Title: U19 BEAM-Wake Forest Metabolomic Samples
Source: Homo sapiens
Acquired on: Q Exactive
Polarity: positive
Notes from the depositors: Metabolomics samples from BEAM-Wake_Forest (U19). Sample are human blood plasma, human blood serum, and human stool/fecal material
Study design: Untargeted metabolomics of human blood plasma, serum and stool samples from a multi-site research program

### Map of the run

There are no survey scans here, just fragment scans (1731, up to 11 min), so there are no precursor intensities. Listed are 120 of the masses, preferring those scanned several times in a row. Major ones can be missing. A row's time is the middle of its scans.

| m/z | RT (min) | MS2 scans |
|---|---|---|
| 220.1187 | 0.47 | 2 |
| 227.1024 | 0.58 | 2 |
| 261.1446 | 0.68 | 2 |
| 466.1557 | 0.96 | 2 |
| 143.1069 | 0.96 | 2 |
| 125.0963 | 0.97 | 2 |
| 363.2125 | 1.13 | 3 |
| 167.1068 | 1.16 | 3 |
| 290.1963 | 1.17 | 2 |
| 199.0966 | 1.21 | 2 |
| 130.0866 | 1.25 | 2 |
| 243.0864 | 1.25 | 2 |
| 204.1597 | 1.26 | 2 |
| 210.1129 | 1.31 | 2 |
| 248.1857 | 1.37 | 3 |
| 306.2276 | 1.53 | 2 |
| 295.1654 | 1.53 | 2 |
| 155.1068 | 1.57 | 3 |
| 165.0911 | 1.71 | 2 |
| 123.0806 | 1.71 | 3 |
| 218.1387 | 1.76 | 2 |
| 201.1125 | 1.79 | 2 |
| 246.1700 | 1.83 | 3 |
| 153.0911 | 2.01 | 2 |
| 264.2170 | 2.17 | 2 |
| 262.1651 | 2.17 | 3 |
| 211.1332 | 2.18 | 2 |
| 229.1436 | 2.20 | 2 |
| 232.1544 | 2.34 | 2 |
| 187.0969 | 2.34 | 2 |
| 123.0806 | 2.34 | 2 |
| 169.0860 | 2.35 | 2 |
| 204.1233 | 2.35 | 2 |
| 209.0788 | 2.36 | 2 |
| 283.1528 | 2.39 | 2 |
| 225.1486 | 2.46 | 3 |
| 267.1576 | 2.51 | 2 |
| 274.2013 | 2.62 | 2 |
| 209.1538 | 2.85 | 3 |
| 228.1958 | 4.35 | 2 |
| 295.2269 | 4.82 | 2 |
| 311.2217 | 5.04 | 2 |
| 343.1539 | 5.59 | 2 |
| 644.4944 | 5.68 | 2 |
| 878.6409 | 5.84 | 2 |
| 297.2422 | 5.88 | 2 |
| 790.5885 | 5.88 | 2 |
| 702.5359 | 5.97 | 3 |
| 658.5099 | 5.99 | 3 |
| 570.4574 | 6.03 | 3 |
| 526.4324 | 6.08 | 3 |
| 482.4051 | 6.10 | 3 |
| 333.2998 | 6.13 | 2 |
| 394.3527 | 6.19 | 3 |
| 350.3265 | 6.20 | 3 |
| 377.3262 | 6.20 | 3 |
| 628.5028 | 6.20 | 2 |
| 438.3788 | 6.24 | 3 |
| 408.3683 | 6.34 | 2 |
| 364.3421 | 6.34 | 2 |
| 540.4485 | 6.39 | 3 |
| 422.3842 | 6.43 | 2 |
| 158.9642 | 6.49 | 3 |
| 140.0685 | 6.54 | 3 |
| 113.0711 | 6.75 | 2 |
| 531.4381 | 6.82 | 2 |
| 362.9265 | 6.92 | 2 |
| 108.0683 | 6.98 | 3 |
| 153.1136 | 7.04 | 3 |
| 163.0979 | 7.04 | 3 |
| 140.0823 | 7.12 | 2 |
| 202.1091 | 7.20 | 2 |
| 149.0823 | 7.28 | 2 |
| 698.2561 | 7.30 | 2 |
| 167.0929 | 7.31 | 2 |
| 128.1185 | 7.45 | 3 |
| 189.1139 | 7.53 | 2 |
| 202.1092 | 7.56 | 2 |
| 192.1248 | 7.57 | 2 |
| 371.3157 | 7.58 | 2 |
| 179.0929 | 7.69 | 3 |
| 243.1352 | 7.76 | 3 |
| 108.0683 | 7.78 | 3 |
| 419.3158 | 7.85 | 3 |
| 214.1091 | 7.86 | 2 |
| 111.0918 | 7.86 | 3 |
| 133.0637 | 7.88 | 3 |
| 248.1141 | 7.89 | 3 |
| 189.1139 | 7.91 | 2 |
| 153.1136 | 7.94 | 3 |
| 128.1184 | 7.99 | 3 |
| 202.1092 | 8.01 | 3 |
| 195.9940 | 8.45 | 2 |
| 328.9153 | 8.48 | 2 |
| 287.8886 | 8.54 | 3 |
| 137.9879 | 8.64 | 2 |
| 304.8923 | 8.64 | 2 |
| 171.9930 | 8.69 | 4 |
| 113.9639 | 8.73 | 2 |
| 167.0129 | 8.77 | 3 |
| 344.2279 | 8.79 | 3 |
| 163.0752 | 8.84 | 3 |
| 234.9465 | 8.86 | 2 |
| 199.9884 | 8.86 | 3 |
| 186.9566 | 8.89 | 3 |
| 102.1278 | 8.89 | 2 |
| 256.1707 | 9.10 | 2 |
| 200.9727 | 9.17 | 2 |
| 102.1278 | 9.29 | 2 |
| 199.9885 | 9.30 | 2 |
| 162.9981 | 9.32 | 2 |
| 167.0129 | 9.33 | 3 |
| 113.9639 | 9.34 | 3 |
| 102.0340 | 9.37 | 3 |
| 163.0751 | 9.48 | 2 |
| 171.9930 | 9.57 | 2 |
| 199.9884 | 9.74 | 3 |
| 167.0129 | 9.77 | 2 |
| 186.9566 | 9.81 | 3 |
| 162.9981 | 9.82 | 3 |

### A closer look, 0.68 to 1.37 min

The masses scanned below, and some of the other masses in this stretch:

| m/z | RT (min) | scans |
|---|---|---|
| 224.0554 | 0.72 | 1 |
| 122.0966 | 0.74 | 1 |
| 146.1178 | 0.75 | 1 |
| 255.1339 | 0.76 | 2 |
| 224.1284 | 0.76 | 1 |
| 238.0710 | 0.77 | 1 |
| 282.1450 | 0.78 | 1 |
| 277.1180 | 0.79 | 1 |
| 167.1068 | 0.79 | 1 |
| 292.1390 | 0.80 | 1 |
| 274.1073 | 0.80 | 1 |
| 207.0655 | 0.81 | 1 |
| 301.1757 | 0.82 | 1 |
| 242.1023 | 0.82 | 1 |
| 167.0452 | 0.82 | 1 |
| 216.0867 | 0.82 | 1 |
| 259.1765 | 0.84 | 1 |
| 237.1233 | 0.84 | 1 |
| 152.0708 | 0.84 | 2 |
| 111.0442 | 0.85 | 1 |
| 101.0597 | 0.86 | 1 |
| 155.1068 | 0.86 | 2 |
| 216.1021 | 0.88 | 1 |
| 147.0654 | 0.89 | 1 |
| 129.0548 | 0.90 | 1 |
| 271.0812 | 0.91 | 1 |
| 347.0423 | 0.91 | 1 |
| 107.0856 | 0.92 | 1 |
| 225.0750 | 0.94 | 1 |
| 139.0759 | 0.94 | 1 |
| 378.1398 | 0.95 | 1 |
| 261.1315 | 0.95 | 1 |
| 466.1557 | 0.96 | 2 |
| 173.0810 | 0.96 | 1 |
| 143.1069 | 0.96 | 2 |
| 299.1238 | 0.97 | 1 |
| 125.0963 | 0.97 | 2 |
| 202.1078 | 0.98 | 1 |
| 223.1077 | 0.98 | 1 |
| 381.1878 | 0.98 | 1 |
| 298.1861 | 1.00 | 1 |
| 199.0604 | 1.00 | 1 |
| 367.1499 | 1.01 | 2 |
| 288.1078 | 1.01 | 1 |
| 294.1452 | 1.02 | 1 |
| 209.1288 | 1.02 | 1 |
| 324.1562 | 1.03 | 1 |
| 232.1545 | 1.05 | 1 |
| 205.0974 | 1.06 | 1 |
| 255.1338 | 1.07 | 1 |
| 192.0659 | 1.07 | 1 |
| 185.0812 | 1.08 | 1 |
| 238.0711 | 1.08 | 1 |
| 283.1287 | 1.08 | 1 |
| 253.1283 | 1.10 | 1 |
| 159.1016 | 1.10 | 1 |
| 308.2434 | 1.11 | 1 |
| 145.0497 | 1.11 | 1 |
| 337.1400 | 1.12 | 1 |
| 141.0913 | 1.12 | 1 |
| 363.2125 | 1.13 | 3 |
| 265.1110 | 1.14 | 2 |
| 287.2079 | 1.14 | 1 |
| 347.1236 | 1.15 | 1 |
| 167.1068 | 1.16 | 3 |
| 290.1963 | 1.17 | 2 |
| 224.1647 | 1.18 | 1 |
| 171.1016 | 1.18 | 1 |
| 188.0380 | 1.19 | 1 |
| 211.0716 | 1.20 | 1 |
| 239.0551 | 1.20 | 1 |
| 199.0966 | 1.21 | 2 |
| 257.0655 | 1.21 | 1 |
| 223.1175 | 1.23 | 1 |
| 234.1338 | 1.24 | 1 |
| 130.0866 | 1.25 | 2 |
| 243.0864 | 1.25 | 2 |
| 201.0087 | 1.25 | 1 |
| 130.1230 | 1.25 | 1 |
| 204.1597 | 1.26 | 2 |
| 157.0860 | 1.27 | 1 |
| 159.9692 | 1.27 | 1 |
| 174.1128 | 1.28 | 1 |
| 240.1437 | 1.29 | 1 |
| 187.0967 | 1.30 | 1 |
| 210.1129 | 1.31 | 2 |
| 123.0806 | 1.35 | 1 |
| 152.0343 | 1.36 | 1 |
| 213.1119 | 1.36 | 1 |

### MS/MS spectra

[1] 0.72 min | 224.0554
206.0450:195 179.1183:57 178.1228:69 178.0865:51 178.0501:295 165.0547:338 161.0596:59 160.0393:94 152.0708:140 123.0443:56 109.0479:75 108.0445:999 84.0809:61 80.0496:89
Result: Composition C10H10NO5+; not identified further.
Ranked candidates for C10H9NO5 [M+H]+:
  0.10 O=Cc1ccc2n1C(CC(=O)O)C(=O)OC2 (in silico)
  0.03 O=C1C=CC(=NC(CC(=O)O)C(=O)O)C=C1 (in silico)
  0.87 something else
Peak formulas, by exact mass:
  m/z 206.0450 C10H8NO4+
  m/z 178.0501 C9H8NO3+
  m/z 165.0547 C9H9O3+
  m/z 160.0393 C9H6NO2+
  m/z 152.0708 C8H10NO2+
  m/z 123.0443 C7H7O2+
  m/z 108.0445 C6H6NO+
  m/z 80.0496 C5H6N+

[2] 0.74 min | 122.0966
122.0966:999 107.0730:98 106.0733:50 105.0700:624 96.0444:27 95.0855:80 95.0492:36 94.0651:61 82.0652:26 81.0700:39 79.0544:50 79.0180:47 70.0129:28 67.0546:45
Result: Composition C8H12N+; not identified further.
Peak formulas, by exact mass:
  m/z 122.0966 C8H12N+ (precursor)
  m/z 105.0700 C8H9+
  m/z 95.0855 C7H11+
  m/z 94.0651 C6H8N+
  m/z 82.0652 C5H8N+
  m/z 81.0700 C6H9+
  m/z 79.0544 C6H7+
  m/z 67.0546 C5H7+

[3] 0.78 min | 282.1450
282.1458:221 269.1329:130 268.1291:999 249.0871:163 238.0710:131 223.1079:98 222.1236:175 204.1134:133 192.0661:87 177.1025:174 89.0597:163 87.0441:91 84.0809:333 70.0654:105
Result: Best ion formula, uncertain: C13H20N3O4+.
Ranked candidates for C13H19N3O4 [M+H]+:
  0.17 COC(=O)c1ccc(NCCCCC(N)C(=O)O)cn1 (in silico)
  0.83 something else
Peak formulas, by exact mass:
  m/z 282.1458 C13H20N3O4+ (precursor)
  m/z 268.1291 C12H18N3O4+
  m/z 223.1079 C11H15N2O3+
  m/z 222.1236 C11H16N3O2+
  m/z 204.1134 C11H14N3O+
  m/z 192.0661 C10H10NO3+
  m/z 177.1025 C10H13N2O+
  m/z 89.0597 C4H9O2+
  m/z 87.0441 C4H7O2+
  m/z 84.0809 C5H10N+
  m/z 70.0654 C4H8N+

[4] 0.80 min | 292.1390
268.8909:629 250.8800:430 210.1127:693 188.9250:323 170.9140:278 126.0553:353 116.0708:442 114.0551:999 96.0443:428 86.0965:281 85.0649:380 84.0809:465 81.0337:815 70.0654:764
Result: C12H22NO7+; most likely C12H21NO7 as [M+H]+. No structure assigned.
Peak formulas, by exact mass:
  m/z 210.1127 C11H16NO3+
  m/z 126.0553 C6H8NO2+
  m/z 116.0708 C5H10NO2+
  m/z 114.0551 C5H8NO2+
  m/z 96.0443 C5H6NO+
  m/z 86.0965 C5H12N+
  m/z 85.0649 C5H9O+
  m/z 84.0809 C5H10N+
  m/z 81.0337 C5H5O+
  m/z 70.0654 C4H8N+

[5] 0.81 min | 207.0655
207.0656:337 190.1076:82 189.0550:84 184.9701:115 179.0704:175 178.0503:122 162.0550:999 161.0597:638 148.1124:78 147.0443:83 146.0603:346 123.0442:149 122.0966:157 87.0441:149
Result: Probably not a sample metabolite as such: calcium adduct ion, CaC5H15N2O4+.

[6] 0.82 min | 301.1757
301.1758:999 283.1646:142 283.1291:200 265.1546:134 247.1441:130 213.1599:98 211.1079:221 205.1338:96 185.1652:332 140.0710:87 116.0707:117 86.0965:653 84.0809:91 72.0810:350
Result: Composition C14H25N2O5+; not identified further.
Peak formulas, by exact mass:
  m/z 301.1758 C14H25N2O5+ (precursor)
  m/z 283.1646 C14H23N2O4+
  m/z 265.1546 C14H21N2O3+
  m/z 247.1441 C14H19N2O2+
  m/z 213.1599 C11H21N2O2+
  m/z 211.1079 C10H15N2O3+
  m/z 205.1338 C12H17N2O+
  m/z 185.1652 C10H21N2O+
  m/z 140.0710 C7H10NO2+
  m/z 116.0707 C5H10NO2+
  m/z 86.0965 C5H12N+
  m/z 84.0809 C5H10N+
  m/z 72.0810 C4H10N+

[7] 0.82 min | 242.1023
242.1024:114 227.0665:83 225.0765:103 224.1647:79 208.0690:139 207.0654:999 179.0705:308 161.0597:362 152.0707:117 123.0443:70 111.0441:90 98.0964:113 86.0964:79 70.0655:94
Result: C11H16NO5+; most likely C11H12O5 as [M+NH4]+. No structure assigned.
Ranked candidates for C11H12O5 [M+NH4]+:
  0.12 5-(3,4-dihydroxyphenyl)-4-oxopentanoic acid, O=C(O)CCC(=O)Cc1ccc(O)c(O)c1
  0.04 O=C1CCC(Cc2cc(O)c(O)c(O)c2)O1
  0.84 something else
Peak formulas, by exact mass:
  m/z 242.1024 C11H16NO5+ (precursor)
  m/z 225.0765 C11H13O5+
  m/z 207.0654 C11H11O4+
  m/z 179.0705 C10H11O3+
  m/z 161.0597 C10H9O2+
  m/z 152.0707 C8H10NO2+
  m/z 123.0443 C7H7O2+
  m/z 111.0441 C6H7O2+

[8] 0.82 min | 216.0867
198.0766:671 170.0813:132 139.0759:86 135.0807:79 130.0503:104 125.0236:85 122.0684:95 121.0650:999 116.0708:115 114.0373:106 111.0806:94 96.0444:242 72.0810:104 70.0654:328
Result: Composition C9H14NO5+; not identified further. Likely class: Carboxylic acids and derivatives.
Peak formulas, by exact mass:
  m/z 198.0766 C9H12NO4+
  m/z 170.0813 C8H12NO3+
  m/z 139.0759 C8H11O2+
  m/z 130.0503 C5H8NO3+
  m/z 125.0236 C6H5O3+
  m/z 121.0650 C8H9O+
  m/z 116.0708 C5H10NO2+
  m/z 111.0806 C7H11O+
  m/z 96.0444 C5H6NO+
  m/z 72.0810 C4H10N+
  m/z 70.0654 C4H8N+

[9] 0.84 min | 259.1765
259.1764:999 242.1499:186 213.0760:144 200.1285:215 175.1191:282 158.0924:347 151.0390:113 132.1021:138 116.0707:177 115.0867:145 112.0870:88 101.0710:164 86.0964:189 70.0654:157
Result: Formula C11H22N4O3, ion [M+H]+. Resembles Arg-C5:0 (CCCCC(=O)NC(CCCNC(=N)N)C(=O)O) but not peak for peak; possibly an isomer.
Peak formulas, by exact mass:
  m/z 259.1764 C11H23N4O3+ (precursor)
  m/z 242.1499 C11H20N3O3+
  m/z 200.1285 C10H18NO3+
  m/z 175.1191 C6H15N4O2+
  m/z 158.0924 C6H12N3O2+
  m/z 116.0707 C5H10NO2+
  m/z 115.0867 C5H11N2O+
  m/z 112.0870 C5H10N3+
  m/z 86.0964 C5H12N+
  m/z 70.0654 C4H8N+

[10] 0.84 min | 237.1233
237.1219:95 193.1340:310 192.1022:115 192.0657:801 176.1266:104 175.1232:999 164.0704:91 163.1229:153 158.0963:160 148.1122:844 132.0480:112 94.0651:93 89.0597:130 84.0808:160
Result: Composition C12H17N2O3+; not identified further.
Ranked candidates for C12H18N2O4 [M+H-H2O]+:
  0.15 pyrraline, NC(CCCCn1c(C=O)ccc1CO)C(=O)O
  0.85 something else
Peak formulas, by exact mass:
  m/z 237.1219 C12H17N2O3+ (precursor)
  m/z 193.1340 C11H17N2O+
  m/z 192.1022 C11H14NO2+
  m/z 192.0657 C10H10NO3+
  m/z 175.1232 C11H15N2+
  m/z 164.0704 C9H10NO2+
  m/z 163.1229 C10H15N2+
  m/z 158.0963 C11H12N+
  m/z 148.1122 C10H14N+
  m/z 94.0651 C6H8N+
  m/z 84.0808 C5H10N+

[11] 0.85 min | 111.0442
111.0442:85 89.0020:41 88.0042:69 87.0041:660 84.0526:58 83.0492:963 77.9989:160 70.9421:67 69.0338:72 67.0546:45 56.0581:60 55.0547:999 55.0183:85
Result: Composition C6H7O2+; not identified further. Possibly formed in the source.
Peak formulas, by exact mass:
  m/z 111.0442 C6H7O2+ (precursor)
  m/z 83.0492 C5H7O+
  m/z 69.0338 C4H5O+
  m/z 67.0546 C5H7+
  m/z 55.0547 C4H7+
  m/z 55.0183 C3H3O+

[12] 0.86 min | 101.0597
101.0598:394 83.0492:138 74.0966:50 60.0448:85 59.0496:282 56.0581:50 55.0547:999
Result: Composition C5H9O2+; not identified further. Likely class: Lactones. Possibly formed in the source.
Peak formulas, by exact mass:
  m/z 101.0598 C5H9O2+ (precursor)
  m/z 83.0492 C5H7O+
  m/z 59.0496 C3H7O+
  m/z 55.0547 C4H7+

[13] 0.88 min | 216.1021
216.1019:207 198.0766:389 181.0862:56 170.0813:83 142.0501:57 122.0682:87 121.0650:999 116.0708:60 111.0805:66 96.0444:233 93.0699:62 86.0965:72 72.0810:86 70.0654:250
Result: Composition C13H14NO2+; not identified further.
Peak formulas, by exact mass:
  m/z 216.1019 C13H14NO2+ (precursor)
  m/z 121.0650 C8H9O+
  m/z 116.0708 C5H10NO2+
  m/z 111.0805 C7H11O+
  m/z 96.0444 C5H6NO+
  m/z 93.0699 C7H9+
  m/z 70.0654 C4H8N+

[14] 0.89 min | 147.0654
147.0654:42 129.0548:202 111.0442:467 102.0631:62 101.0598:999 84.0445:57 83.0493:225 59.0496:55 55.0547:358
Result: Level 2: adipic acid | C6H10O4 | [M+H]+ | O=C(O)CCCCC(=O)O. Class: Fatty Acyls.
Peak formulas, by exact mass:
  m/z 147.0654 C6H11O4+ (precursor)
  m/z 129.0548 C6H9O3+
  m/z 111.0442 C6H7O2+
  m/z 101.0598 C5H9O2+
  m/z 83.0493 C5H7O+
  m/z 59.0496 C3H7O+
  m/z 55.0547 C4H7+

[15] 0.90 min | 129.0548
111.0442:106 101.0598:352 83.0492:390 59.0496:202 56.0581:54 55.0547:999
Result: Elutes with scan 14, and the two masses fit one molecule, C6H10O4, as [M+H]+ there and [M+H-H2O]+ here. So this ion is probably C6H9O3+.
Peak formulas, by exact mass:
  m/z 111.0442 C6H7O2+
  m/z 101.0598 C5H9O2+
  m/z 83.0492 C5H7O+
  m/z 59.0496 C3H7O+
  m/z 55.0547 C4H7+

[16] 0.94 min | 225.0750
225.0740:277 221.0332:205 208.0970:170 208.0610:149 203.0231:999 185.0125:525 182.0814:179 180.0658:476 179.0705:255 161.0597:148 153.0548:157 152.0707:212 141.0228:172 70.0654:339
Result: Losses from the precursor: CH2O2 to 179.0705, CH2O2 + H2O to 161.0597. By mass alone: 153.0548 C8H9O3+, 152.0707 C8H10NO2+, 70.0654 C4H8N+. Possible markers: 70.0654 (proline immonium). Formula: undetermined. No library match.

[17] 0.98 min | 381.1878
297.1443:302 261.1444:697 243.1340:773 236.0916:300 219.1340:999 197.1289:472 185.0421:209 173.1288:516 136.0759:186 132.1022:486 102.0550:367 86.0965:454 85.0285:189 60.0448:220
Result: C15H29N2O9+; most likely C15H28N2O9 as [M+H]+. No structure assigned.
Peak formulas, by exact mass:
  m/z 297.1443 C14H21N2O5+
  m/z 261.1444 C11H21N2O5+
  m/z 243.1340 C11H19N2O4+
  m/z 236.0916 C12H14NO4+
  m/z 219.1340 C9H19N2O4+
  m/z 197.1289 C10H17N2O2+
  m/z 173.1288 C8H17N2O2+
  m/z 136.0759 C8H10NO+
  m/z 132.1022 C6H14NO2+
  m/z 102.0550 C4H8NO2+
  m/z 86.0965 C5H12N+
  m/z 85.0285 C4H5O2+
  m/z 60.0448 C2H6NO+

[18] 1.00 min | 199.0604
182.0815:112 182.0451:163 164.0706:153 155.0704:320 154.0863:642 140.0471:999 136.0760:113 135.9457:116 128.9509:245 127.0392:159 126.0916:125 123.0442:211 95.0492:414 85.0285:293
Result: C9H11O5+; most likely C9H10O5 as [M+H]+. No structure assigned. Likely class: Benzene and substituted derivatives.
Ranked candidates for C9H10O5 [M+H]+:
  0.09 Syringic acid, COc1cc(C(=O)O)cc(OC)c1O
  0.07 3-Hydroxy-4,5-dimethoxybenzoic acid, COc1cc(C(=O)O)cc(O)c1OC
  0.84 something else
Peak formulas, by exact mass:
  m/z 155.0704 C8H11O3+
  m/z 140.0471 C7H8O3+•
  m/z 127.0392 C6H7O3+
  m/z 123.0442 C7H7O2+
  m/z 95.0492 C6H7O+
  m/z 85.0285 C4H5O2+

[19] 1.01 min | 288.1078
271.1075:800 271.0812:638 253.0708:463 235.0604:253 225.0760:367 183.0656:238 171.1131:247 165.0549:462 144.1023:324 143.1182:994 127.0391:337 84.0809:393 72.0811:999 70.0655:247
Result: Best ion formula, uncertain: C12H18NO7+.
Peak formulas, by exact mass:
  m/z 271.0812 C12H15O7+
  m/z 253.0708 C12H13O6+
  m/z 235.0604 C12H11O5+
  m/z 225.0760 C11H13O5+
  m/z 183.0656 C9H11O4+
  m/z 165.0549 C9H9O3+
  m/z 127.0391 C6H7O3+

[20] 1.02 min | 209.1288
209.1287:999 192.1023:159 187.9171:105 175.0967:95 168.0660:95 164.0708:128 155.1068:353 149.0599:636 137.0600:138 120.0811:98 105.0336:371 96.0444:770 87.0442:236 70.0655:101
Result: Composition C11H17N2O2+; not identified further.
Peak formulas, by exact mass:
  m/z 209.1287 C11H17N2O2+ (precursor)
  m/z 192.1023 C11H14NO2+
  m/z 164.0708 C9H10NO2+
  m/z 155.1068 C9H15O2+
  m/z 149.0599 C9H9O2+
  m/z 137.0600 C8H9O2+
  m/z 120.0811 C8H10N+
  m/z 105.0336 C7H5O+
  m/z 96.0444 C5H6NO+
  m/z 87.0442 C4H7O2+
  m/z 70.0655 C4H8N+

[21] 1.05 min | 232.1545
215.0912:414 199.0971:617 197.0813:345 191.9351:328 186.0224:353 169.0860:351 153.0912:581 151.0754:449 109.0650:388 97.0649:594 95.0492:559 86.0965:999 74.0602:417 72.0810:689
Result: Composition C11H22NO4+; not identified further.
Peak formulas, by exact mass:
  m/z 169.0860 C9H13O3+
  m/z 153.0912 C9H13O2+
  m/z 151.0754 C9H11O2+
  m/z 109.0650 C7H9O+
  m/z 97.0649 C6H9O+
  m/z 95.0492 C6H7O+

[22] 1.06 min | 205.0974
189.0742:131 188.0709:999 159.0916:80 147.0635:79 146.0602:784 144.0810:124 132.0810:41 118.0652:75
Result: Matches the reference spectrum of Tryptophan. Formula C11H12N2O2, ion [M+H]+, structure NC(Cc1c[nH]c2ccccc12)C(=O)O. Alternative with the same formula: O=C(O)CNCc1c[nH]c2ccccc12. Class: Indoles and derivatives.
Peak formulas, by exact mass:
  m/z 188.0709 C11H10NO2+
  m/z 159.0916 C10H11N2+
  m/z 146.0602 C9H8NO+
  m/z 144.0810 C10H10N+
  m/z 132.0810 C9H10N+
  m/z 118.0652 C8H8N+

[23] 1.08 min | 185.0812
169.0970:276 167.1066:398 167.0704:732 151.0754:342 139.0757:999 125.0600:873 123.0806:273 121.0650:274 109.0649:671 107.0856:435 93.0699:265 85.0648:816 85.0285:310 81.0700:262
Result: Formula C9H12O4 ([M+H]+), rings plus double bonds: 4. No structure assigned.
Peak formulas, by exact mass:
  m/z 167.0704 C9H11O3+
  m/z 139.0757 C8H11O2+
  m/z 125.0600 C7H9O2+
  m/z 123.0806 C8H11O+
  m/z 121.0650 C8H9O+
  m/z 109.0649 C7H9O+
  m/z 107.0856 C8H11+
  m/z 93.0699 C7H9+
  m/z 85.0648 C5H9O+
  m/z 85.0285 C4H5O2+
  m/z 81.0700 C6H9+

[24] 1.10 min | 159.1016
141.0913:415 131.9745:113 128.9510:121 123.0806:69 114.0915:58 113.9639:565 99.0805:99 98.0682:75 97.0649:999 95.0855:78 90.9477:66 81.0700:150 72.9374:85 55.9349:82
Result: C8H15O3+; most likely C8H14O3 as [M+H]+. No structure assigned.
Peak formulas, by exact mass:
  m/z 141.0913 C8H13O2+
  m/z 123.0806 C8H11O+
  m/z 99.0805 C6H11O+
  m/z 97.0649 C6H9O+
  m/z 95.0855 C7H11+
  m/z 81.0700 C6H9+

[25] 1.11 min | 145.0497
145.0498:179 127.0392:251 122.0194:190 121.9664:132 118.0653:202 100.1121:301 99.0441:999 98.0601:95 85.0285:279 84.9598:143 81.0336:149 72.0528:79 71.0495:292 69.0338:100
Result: Composition C6H9O4+; not identified further.
Peak formulas, by exact mass:
  m/z 145.0498 C6H9O4+ (precursor)
  m/z 127.0392 C6H7O3+
  m/z 99.0441 C5H7O2+
  m/z 85.0285 C4H5O2+
  m/z 81.0336 C5H5O+
  m/z 71.0495 C4H7O+
  m/z 69.0338 C4H5O+

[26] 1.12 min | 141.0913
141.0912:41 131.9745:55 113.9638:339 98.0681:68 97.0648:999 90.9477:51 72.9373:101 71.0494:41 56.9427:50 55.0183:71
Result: Elutes with scan 24, and the two masses fit one molecule, C8H14O3, as [M+H]+ there and [M+H-H2O]+ here. The ion is then C8H13O2+.
Ranked candidates for C8H12O2 [M+H]+:
  0.23 ethenyl hex-2-enoate, C=COC(=O)C=CCCC
  0.07 6-ethenoxyhex-1-en-3-one, C=COCCCC(=O)C=C
  0.05 CCCC=CC(=O)CC=O (in silico)
  0.04 5-oxooct-6-enal, CC=CC(=O)CCCC=O
  0.04 ethenyl 4-methylpent-2-enoate, C=COC(=O)C=CC(C)C
  0.57 something else
Peak formulas, by exact mass:
  m/z 141.0912 C8H13O2+ (precursor)
  m/z 97.0648 C6H9O+
  m/z 71.0494 C4H7O+
  m/z 55.0183 C3H3O+

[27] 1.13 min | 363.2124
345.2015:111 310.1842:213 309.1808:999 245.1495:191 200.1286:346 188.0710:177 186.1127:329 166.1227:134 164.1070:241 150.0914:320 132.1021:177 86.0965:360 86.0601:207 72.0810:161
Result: C16H31N2O7+; most likely C16H30N2O7 as [M+H]+. No structure assigned.
Peak formulas, by exact mass:
  m/z 345.2015 C16H29N2O6+
  m/z 309.1808 C16H25N2O4+
  m/z 245.1495 C11H21N2O4+
  m/z 200.1286 C10H18NO3+
  m/z 188.0710 C11H10NO2+
  m/z 186.1127 C9H16NO3+
  m/z 166.1227 C10H16NO+
  m/z 164.1070 C10H14NO+
  m/z 150.0914 C9H12NO+
  m/z 132.1021 C6H14NO2+
  m/z 86.0965 C5H12N+
  m/z 86.0601 C4H8NO+
  m/z 72.0810 C4H10N+

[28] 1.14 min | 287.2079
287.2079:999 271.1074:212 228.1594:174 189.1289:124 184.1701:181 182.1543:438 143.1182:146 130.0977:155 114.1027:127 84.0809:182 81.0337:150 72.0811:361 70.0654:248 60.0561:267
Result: Best ion formula, uncertain: C13H27N4O3+.
Peak formulas, by exact mass:
  m/z 287.2079 C13H27N4O3+ (precursor)
  m/z 228.1594 C12H22NO3+
  m/z 184.1701 C11H22NO+
  m/z 182.1543 C11H20NO+
  m/z 143.1182 C7H15N2O+
  m/z 130.0977 C5H12N3O+
  m/z 114.1027 C5H12N3+
  m/z 84.0809 C5H10N+
  m/z 81.0337 C5H5O+
  m/z 72.0811 C4H10N+
  m/z 70.0654 C4H8N+

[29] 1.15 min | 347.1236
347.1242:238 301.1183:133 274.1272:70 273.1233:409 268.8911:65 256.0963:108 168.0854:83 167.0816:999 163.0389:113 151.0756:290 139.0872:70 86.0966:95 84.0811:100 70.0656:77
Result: C17H19N2O6+; most likely C17H18N2O6 as [M+H]+. No structure assigned.
Peak formulas, by exact mass:
  m/z 347.1242 C17H19N2O6+ (precursor)
  m/z 301.1183 C16H17N2O4+
  m/z 273.1233 C15H17N2O3+
  m/z 256.0963 C15H14NO3+
  m/z 167.0816 C8H11N2O2+
  m/z 163.0389 C9H7O3+
  m/z 151.0756 C9H11O2+
  m/z 139.0872 C7H11N2O+
  m/z 86.0966 C5H12N+
  m/z 84.0811 C5H10N+
  m/z 70.0656 C4H8N+

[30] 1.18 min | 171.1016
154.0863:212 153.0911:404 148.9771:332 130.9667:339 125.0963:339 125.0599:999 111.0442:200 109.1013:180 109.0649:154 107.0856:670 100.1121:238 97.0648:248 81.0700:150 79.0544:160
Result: Composition C9H15O3+; not identified further.
Peak formulas, by exact mass:
  m/z 153.0911 C9H13O2+
  m/z 125.0963 C8H13O+
  m/z 125.0599 C7H9O2+
  m/z 111.0442 C6H7O2+
  m/z 109.1013 C8H13+
  m/z 109.0649 C7H9O+
  m/z 107.0856 C8H11+
  m/z 97.0648 C6H9O+
  m/z 81.0700 C6H9+
  m/z 79.0544 C6H7+

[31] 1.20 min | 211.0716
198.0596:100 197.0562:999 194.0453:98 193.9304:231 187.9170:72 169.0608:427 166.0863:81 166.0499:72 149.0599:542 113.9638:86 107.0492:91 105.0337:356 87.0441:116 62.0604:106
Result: C9H11N2O4+; most likely C9H10N2O4 as [M+H]+. No structure assigned.
Peak formulas, by exact mass:
  m/z 197.0562 C8H9N2O4+
  m/z 194.0453 C9H8NO4+
  m/z 169.0608 C7H9N2O3+
  m/z 166.0499 C8H8NO3+
  m/z 107.0492 C7H7O+
  m/z 105.0337 C7H5O+
  m/z 87.0441 C4H7O2+

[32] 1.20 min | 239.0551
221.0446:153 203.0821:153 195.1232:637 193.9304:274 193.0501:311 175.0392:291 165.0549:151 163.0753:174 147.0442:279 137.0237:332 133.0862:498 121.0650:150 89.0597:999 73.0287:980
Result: Composition C11H11O6+; not identified further.

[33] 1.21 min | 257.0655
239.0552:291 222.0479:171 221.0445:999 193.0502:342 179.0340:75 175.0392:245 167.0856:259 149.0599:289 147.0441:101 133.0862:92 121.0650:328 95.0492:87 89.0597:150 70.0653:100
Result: Formula only (level 4): C11H12O7, [M+H]+.
Peak formulas, by exact mass:
  m/z 239.0552 C11H11O6+
  m/z 221.0445 C11H9O5+
  m/z 193.0502 C10H9O4+
  m/z 179.0340 C9H7O4+
  m/z 175.0392 C10H7O3+
  m/z 149.0599 C9H9O2+
  m/z 147.0441 C9H7O2+
  m/z 121.0650 C8H9O+
  m/z 95.0492 C6H7O+
  m/z 89.0597 C4H9O2+

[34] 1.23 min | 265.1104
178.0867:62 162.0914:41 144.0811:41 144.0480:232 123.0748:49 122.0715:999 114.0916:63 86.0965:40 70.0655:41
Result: By mass alone: 122.0715 C6H8N3+. Formula: undetermined. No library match.

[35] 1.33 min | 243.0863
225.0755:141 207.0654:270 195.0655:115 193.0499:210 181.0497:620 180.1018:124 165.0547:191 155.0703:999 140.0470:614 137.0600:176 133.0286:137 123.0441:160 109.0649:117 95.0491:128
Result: C11H15O6+; most likely C11H14O6 as [M+H]+. No structure assigned. Likely class: Organooxygen compounds.
Ranked candidates for C11H14O6 [M+H]+:
  0.48 2,3-dihydroxy-1-(4-hydroxy-3,5-dimethoxyphenyl)propan-1-one, COc1cc(C(=O)C(O)CO)cc(OC)c1O
  0.04 methyl 2-hydroxy-2-(4-hydroxy-3,5-dimethoxyphenyl)acetate, COC(=O)C(O)c1cc(OC)c(O)c(OC)c1
  0.48 something else
Peak formulas, by exact mass:
  m/z 225.0755 C11H13O5+
  m/z 207.0654 C11H11O4+
  m/z 195.0655 C10H11O4+
  m/z 193.0499 C10H9O4+
  m/z 181.0497 C9H9O4+
  m/z 165.0547 C9H9O3+
  m/z 155.0703 C8H11O3+
  m/z 140.0470 C7H8O3+•
  m/z 137.0600 C8H9O2+
  m/z 133.0286 C8H5O2+
  m/z 123.0441 C7H7O2+
  m/z 109.0649 C7H9O+
  m/z 95.0491 C6H7O+

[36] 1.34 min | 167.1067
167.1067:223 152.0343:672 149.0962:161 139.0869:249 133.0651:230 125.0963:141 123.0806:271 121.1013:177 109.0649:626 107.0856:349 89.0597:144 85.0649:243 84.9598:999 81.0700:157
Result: C10H15O2+; most likely C10H14O2 as [M+H]+. No structure assigned.
Peak formulas, by exact mass:
  m/z 167.1067 C10H15O2+ (precursor)
  m/z 149.0962 C10H13O+
  m/z 133.0651 C9H9O+
  m/z 125.0963 C8H13O+
  m/z 123.0806 C8H11O+
  m/z 121.1013 C9H13+
  m/z 109.0649 C7H9O+
  m/z 107.0856 C8H11+
  m/z 85.0649 C5H9O+
  m/z 81.0700 C6H9+

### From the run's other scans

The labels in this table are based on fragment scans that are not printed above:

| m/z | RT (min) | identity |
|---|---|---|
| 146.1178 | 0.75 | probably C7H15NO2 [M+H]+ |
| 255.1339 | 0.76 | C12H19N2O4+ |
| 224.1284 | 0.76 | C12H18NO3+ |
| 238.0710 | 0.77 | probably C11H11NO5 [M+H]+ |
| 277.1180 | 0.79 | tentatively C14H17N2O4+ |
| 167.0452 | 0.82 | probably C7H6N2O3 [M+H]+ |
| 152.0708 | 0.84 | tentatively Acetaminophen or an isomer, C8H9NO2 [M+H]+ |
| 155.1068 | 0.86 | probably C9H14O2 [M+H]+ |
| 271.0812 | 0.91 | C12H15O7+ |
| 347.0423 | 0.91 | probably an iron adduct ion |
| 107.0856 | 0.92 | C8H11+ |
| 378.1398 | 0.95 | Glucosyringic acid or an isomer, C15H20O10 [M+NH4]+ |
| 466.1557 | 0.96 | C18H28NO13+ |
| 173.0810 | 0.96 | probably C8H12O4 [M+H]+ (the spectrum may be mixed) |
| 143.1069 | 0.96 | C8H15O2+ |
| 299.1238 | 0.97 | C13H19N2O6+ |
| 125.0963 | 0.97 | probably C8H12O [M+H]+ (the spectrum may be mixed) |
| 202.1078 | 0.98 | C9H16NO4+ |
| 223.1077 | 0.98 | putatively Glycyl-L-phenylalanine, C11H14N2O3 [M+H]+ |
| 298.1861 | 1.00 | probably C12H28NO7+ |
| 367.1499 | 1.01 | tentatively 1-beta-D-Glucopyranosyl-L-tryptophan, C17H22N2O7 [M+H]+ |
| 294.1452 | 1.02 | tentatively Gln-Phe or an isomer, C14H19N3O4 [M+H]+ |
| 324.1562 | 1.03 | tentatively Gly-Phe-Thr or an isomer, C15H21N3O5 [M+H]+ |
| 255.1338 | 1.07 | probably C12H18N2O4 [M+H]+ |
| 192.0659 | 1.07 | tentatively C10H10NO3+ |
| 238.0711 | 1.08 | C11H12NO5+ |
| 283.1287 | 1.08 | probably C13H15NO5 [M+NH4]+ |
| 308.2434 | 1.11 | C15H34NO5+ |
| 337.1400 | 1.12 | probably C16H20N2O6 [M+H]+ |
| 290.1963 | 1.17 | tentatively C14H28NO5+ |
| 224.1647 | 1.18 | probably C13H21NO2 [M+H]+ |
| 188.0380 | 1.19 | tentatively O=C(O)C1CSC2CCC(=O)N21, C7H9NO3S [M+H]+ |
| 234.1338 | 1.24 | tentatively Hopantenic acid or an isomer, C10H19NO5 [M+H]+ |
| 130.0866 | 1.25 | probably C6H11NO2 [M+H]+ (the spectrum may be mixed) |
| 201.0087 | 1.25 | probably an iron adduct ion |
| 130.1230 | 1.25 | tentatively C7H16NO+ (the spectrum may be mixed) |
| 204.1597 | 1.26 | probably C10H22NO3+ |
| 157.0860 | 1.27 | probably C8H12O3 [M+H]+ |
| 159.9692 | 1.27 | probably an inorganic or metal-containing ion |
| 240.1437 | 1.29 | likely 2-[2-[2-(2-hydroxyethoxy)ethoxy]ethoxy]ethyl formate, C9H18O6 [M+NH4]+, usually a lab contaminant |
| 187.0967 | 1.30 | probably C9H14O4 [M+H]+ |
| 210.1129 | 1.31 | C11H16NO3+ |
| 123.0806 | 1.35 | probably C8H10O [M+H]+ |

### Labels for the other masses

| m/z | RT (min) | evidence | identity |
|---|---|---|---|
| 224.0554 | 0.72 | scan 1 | C10H10NO5+ |
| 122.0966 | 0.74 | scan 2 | C8H12N+ |
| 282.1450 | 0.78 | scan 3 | tentatively C13H20N3O4+ |
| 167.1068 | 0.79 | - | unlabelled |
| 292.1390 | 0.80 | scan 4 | probably C12H21NO7 [M+H]+ |
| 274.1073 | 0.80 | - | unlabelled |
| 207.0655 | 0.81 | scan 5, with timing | probably [M+H-H2O]+ of the molecule that gives 242.1023 (C11H12O5) |
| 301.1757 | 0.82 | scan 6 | C14H25N2O5+ |
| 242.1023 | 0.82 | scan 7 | probably C11H12O5 [M+NH4]+ |
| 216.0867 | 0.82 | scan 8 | C9H14NO5+ |
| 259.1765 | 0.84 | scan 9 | tentatively Arg-C5:0 or an isomer, C11H22N4O3 [M+H]+ |
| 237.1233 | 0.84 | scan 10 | C12H17N2O3+ |
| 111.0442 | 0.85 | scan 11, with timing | probably [M+H-2H2O]+ of the molecule that gives 147.0654 (putatively adipic acid) |
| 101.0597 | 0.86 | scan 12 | C5H9O2+ |
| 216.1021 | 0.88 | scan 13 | C13H14NO2+ |
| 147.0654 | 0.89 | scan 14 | putatively adipic acid, C6H10O4 [M+H]+ |
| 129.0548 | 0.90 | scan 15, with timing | probably [M+H-H2O]+ of the molecule that gives 147.0654 (putatively adipic acid) |
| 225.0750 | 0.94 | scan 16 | unlabelled |
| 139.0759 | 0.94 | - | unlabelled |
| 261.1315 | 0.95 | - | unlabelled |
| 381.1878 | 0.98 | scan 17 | probably C15H28N2O9 [M+H]+ |
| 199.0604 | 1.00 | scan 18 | probably C9H10O5 [M+H]+ |
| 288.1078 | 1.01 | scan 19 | tentatively C12H18NO7+ |
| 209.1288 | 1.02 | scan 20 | C11H17N2O2+ |
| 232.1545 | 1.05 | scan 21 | C11H22NO4+ |
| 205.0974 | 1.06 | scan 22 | putatively Tryptophan or an isomer, C11H12N2O2 [M+H]+ |
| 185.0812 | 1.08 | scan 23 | probably C9H12O4 [M+H]+ |
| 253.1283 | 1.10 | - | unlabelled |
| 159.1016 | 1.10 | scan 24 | probably C8H14O3 [M+H]+ |
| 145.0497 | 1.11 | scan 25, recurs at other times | C6H9O4+ (perhaps background, or a peak's tail) |
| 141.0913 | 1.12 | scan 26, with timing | probably [M+H-H2O]+ of the molecule that gives 159.1016 (C8H14O3) |
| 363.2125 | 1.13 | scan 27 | probably C16H30N2O7 [M+H]+ |
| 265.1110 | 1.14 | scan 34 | unlabelled |
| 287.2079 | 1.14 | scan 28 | tentatively C13H27N4O3+ |
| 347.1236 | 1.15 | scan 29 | probably C17H18N2O6 [M+H]+ |
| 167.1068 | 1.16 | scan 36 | probably C10H14O2 [M+H]+ |
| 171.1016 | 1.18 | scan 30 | C9H15O3+ |
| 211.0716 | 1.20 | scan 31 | probably C9H10N2O4 [M+H]+ |
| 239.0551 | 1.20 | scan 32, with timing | probably [M+H-H2O]+ of the molecule that gives 257.0655 (C11H12O7) |
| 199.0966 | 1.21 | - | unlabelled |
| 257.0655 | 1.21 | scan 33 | probably C11H12O7 [M+H]+ |
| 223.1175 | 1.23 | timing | probably [M+H]+ of the molecule that gives 240.1437 (C9H18O6), usually a lab contaminant |
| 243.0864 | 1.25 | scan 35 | probably C11H14O6 [M+H]+ |
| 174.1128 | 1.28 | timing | probably [M+NH4]+ of the molecule that gives 157.0860 (C8H12O3) |
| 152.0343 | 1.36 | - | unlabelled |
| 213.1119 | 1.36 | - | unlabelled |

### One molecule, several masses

- At 0.82 min, 2 masses probably come from one molecule, C11H12O5: 242.1023 [M+NH4]+ and 207.0655 [M+H-H2O]+.
- At 0.89 min, 3 masses probably come from one molecule, putatively adipic acid (C6H10O4): 147.0654 [M+H]+, 129.0548 [M+H-H2O]+ and 111.0442 [M+H-2H2O]+.
- At 1.10 min, 2 masses probably come from one molecule, C8H14O3: 159.1016 [M+H]+ and 141.0913 [M+H-H2O]+.
- At 1.21 min, 2 masses probably come from one molecule, C11H12O7: 257.0655 [M+H]+ and 239.0551 [M+H-H2O]+.
- At 1.27 min, 2 masses probably come from one molecule, C8H12O3: 157.0860 [M+H]+ and 174.1128 [M+NH4]+.
- At 1.29 min, 2 masses probably come from one molecule, likely 2-[2-[2-(2-hydroxyethoxy)ethoxy]ethoxy]ethyl formate (C9H18O6), usually a lab contaminant: 240.1437 [M+NH4]+ and 223.1175 [M+H]+.